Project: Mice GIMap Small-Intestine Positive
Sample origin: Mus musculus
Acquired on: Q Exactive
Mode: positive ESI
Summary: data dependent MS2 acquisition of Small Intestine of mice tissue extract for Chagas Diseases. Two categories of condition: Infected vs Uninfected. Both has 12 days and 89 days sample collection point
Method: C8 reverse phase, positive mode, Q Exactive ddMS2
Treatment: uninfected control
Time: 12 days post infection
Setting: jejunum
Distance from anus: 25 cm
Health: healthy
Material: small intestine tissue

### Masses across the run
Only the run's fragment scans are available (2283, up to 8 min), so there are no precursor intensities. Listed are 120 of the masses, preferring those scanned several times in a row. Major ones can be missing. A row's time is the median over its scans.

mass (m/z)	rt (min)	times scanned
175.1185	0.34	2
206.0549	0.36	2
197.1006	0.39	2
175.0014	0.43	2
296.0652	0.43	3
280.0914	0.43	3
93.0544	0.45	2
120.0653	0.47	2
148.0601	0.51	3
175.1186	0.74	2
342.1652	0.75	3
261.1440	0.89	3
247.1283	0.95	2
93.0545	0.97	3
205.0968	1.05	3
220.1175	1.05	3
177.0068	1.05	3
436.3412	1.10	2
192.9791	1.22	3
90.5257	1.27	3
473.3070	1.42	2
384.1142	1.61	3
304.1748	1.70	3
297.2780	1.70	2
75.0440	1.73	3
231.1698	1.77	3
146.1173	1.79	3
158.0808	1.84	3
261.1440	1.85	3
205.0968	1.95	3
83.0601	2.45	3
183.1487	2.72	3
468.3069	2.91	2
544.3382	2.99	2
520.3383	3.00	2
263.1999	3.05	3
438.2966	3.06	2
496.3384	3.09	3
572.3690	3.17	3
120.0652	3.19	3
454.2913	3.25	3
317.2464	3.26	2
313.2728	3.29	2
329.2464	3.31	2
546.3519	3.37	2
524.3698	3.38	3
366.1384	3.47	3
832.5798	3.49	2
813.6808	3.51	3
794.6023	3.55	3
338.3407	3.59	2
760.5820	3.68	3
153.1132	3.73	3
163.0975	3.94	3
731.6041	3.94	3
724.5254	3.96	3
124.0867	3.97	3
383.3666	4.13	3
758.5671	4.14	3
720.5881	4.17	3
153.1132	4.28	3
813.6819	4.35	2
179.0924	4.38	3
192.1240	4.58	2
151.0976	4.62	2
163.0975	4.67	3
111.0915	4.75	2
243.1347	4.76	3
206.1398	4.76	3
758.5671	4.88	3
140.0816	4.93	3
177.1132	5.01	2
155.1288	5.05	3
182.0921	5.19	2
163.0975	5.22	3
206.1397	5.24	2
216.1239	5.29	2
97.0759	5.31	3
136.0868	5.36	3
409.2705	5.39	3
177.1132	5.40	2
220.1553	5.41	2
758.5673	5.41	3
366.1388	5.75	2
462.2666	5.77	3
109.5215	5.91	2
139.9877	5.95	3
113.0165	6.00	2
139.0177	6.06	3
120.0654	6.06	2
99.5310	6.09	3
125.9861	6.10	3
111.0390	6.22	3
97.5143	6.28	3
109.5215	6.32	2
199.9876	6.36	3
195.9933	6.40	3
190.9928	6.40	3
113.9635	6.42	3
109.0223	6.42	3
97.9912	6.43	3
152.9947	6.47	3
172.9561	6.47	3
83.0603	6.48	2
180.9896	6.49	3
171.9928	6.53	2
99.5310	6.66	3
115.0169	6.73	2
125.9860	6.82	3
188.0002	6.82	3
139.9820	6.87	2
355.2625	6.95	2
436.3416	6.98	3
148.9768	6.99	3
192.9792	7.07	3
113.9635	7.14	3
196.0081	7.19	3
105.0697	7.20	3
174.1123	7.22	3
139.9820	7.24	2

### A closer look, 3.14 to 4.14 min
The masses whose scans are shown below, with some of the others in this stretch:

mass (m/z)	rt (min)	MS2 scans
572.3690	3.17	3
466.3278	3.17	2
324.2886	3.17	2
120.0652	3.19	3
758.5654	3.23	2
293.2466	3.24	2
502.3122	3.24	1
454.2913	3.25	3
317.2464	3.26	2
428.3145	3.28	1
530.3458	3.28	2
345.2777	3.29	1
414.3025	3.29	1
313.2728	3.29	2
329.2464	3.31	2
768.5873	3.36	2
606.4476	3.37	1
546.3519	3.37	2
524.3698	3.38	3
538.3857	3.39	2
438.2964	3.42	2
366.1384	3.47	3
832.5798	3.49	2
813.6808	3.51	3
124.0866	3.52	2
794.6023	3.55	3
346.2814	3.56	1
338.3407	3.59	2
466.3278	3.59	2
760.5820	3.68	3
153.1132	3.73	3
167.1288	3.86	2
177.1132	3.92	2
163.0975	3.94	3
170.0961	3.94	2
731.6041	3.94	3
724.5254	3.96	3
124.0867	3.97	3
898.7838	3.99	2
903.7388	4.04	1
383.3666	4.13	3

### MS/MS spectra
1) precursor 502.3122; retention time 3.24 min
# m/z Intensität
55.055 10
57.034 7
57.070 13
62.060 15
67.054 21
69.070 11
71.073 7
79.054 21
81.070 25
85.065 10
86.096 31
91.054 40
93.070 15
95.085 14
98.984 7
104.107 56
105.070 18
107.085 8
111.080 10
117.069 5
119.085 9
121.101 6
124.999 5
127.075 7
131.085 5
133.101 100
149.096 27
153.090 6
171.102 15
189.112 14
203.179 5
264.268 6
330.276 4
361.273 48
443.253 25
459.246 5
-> Assigned product ions: 361.273 C23H37O3+, 133.101 C10H13+, 91.054 C7H7+. Ion formula C29H44NO6+; adduct and structure open.

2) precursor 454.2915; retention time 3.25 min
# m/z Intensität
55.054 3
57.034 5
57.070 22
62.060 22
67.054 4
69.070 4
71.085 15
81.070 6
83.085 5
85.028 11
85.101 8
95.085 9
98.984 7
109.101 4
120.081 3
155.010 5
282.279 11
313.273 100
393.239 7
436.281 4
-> Assigned product ions: 313.273 C19H37O3+, 62.060 C2H8NO+, 57.070 C4H9+. lysophosphatidylethanolamine; LPE 16:0; C21H44NO7P; [M+H]+. The spectrum gives chain length, not branching or attachment site.

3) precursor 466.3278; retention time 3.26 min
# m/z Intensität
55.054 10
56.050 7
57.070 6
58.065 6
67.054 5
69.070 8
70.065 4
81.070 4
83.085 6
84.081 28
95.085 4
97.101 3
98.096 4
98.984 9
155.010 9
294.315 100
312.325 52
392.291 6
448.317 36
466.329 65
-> Ion C23H49NO6P+, likely [M+H]+ of C23H48NO6P; structure open.

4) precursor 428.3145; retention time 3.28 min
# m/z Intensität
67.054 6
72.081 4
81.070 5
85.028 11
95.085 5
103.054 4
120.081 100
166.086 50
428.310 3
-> Peaks explained: 166.086 C9H12NO2+, 120.081 C8H10N+, 67.054 C5H7+. C27H41NO3, seen as [M+H]+: FA 18:2 amide of phenylalanine.

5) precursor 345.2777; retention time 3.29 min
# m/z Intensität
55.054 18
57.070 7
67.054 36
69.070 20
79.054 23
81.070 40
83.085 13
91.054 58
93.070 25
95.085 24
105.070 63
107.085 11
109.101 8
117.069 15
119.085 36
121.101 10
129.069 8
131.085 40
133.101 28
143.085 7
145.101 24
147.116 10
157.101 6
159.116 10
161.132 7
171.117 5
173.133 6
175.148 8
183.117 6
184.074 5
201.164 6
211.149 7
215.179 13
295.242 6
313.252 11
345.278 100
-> Peaks explained: 131.085 C10H11+, 119.085 C9H11+, 105.070 C8H9+, 91.054 C7H7+, 81.070 C6H9+, 67.054 C5H7+. Ion formula C23H37O2+; adduct and structure open.

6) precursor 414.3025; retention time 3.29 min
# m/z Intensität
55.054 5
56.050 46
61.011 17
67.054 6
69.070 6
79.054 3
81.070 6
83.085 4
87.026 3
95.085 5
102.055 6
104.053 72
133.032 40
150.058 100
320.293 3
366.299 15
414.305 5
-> Assigned product ions: 366.299 C22H40NO3+, 150.058 C5H12NO2S+, 133.032 C5H9O2S+, 104.053 C4H10NS+, 61.011 C2H5S+, 56.050 C3H6N+. Ion C23H44NO3S+, likely [M+H]+ of C23H43NO3S; structure open.

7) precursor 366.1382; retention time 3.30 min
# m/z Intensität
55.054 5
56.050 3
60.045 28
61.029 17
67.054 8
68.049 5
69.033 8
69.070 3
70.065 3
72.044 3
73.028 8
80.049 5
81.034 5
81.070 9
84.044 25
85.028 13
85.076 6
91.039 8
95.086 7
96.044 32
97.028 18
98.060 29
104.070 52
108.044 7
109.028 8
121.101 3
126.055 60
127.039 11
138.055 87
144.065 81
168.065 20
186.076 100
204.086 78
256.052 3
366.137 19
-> Assigned ions: 204.086 C8H14NO5+, 186.076 C8H12NO4+, 144.065 C6H10NO3+, 138.055 C7H8NO2+. Ion formula C14H24NO10+; adduct and structure open.

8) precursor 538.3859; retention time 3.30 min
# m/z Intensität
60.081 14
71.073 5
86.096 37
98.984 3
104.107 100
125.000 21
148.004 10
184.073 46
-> Fragments: 184.073 C5H15NO4P+, 104.107 C5H14NO+. Lipid: LPC 19:0 (C27H56NO7P, [M+H]+).

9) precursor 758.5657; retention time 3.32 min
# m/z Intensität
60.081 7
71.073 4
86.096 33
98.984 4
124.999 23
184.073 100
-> Assigned product ions: 184.073 C5H15NO4P+, 124.999 C2H6O4P+, 86.096 C5H12N+. [M+H]+ of PC 34:2, C42H80NO8P (rule-based lipid annotation). Only the total of carbons and double bonds is known.

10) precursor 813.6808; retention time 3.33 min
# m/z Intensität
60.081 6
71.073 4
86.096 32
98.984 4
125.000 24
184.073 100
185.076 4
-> Peaks explained: 184.073 C5H15NO4P+, 125.000 C2H6O4P+, 86.096 C5H12N+, 60.081 C3H10N+. [M+H]+ of SM 42:2;O2, C47H93N2O6P (rule-based lipid annotation).

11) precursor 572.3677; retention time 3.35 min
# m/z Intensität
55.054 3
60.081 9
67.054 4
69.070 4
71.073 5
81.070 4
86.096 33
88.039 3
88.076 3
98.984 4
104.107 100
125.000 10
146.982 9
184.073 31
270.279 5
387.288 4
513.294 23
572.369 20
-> Lipid LPC 20:1 (C28H56NO7P, [M+Na]+); chains and positions are not fixed. This ion alone may not settle the call.

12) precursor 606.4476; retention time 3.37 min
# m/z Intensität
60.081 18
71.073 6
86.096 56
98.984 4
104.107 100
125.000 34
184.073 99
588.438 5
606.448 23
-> Fragment formulas: 588.438 C32H63NO6P+, 184.073 C5H15NO4P+, 125.000 C2H6O4P+, 104.107 C5H14NO+, 86.096 C5H12N+, 60.081 C3H10N+. Fragments are those of a lysophosphatidylcholine. Mass fits LPC 24:1, C32H64NO7P, as [M+H]+.

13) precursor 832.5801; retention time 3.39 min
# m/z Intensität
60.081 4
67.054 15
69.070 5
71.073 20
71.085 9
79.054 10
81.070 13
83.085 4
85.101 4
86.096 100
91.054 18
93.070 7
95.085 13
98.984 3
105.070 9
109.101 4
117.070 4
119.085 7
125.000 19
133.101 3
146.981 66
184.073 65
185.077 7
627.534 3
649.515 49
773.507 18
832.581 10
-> Assigned ions: 773.507 C43H75NaO8P+, 146.981 C2H5NaO4P+, 91.054 C7H7+, 86.096 C5H12N+. Tentative composition C46H84NNaO8P+.

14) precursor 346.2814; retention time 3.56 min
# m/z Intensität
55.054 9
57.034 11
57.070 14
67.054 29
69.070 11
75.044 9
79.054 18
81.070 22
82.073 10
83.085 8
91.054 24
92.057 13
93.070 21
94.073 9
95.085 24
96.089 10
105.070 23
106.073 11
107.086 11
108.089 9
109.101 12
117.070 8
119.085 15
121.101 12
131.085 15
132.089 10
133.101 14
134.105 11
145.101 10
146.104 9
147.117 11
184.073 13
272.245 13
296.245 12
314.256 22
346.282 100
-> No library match. No formula scored well. Mass differences fit CH4O to 314.256. Small ions: 105.070 C8H9+, 95.085 C7H11+, 91.054 C7H7+, 81.070 C6H9+, 67.054 C5H7+. Often a marker: 91.054 (benzyl or tropylium); isomers are possible.

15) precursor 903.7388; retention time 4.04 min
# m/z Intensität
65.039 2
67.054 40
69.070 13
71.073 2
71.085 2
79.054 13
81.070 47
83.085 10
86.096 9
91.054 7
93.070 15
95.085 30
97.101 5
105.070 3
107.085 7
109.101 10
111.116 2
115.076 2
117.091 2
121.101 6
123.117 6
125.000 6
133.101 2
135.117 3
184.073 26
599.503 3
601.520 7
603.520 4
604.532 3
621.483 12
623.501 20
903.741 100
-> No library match. No formula scored well. Small ions: 95.085 C7H11+, 93.070 C7H9+, 81.070 C6H9+, 79.054 C6H7+, 67.054 C5H7+.

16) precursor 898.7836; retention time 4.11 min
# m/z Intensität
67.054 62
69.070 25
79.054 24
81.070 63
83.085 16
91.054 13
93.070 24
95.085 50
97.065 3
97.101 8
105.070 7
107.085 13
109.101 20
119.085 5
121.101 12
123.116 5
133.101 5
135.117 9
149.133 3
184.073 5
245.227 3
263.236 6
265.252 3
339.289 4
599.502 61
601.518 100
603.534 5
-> Level 3: TG 54:5 | C57H100O6 | [M+NH4]+.

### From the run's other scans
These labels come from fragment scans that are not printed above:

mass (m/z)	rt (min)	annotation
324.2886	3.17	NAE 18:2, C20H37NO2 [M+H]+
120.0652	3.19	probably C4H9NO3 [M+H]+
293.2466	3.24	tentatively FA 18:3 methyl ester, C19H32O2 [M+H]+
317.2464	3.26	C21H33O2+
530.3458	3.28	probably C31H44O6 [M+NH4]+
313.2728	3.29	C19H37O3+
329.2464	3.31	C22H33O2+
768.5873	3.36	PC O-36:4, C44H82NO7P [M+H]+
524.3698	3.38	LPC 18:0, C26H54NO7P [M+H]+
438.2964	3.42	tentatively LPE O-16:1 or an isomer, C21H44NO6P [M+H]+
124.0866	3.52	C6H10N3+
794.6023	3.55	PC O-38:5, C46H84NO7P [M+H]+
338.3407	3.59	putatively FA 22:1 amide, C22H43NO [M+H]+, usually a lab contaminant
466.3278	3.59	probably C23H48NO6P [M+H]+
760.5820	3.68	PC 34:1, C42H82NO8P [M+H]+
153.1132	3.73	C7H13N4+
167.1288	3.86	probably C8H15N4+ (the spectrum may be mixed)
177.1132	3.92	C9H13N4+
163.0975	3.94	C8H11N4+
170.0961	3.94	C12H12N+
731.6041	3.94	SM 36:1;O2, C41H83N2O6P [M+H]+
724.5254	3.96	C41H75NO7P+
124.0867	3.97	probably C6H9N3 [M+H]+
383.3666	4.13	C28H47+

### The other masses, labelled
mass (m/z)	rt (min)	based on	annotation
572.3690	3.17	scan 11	likely LPC 20:1, C28H56NO7P [M+Na]+
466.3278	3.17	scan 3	probably C23H48NO6P [M+H]+
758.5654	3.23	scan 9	PC 34:2, C42H80NO8P [M+H]+
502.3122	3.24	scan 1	C29H44NO6+
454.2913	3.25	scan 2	LPE 16:0, C21H44NO7P [M+H]+
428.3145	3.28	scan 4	putatively FA 18:2 amide of phenylalanine, C27H41NO3 [M+H]+
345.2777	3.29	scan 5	C23H37O2+
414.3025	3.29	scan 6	probably C23H43NO3S [M+H]+
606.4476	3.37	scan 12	LPC 24:1, C32H64NO7P [M+H]+
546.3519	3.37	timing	probably [M+Na]+ of the molecule that gives 524.3698 (LPC 18:0)
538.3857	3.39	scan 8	LPC 19:0, C27H56NO7P [M+H]+
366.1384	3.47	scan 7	C14H24NO10+
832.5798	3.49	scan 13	tentatively C46H84NNaO8P+
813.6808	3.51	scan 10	SM 42:2;O2, C47H93N2O6P [M+H]+
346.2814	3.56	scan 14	unassigned
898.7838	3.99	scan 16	TG 54:5, C57H100O6 [M+NH4]+
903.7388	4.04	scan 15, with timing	probably [M+Na]+ of the molecule that gives 898.7838 (TG 54:5)

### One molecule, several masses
- At 3.38 min, 2 masses probably come from one molecule, LPC 18:0 (C26H54NO7P): 524.3698 [M+H]+ and 546.3519 [M+Na]+.
- At 3.99 min, 2 masses probably come from one molecule, TG 54:5 (C57H100O6): 898.7838 [M+NH4]+ and 903.7388 [M+Na]+.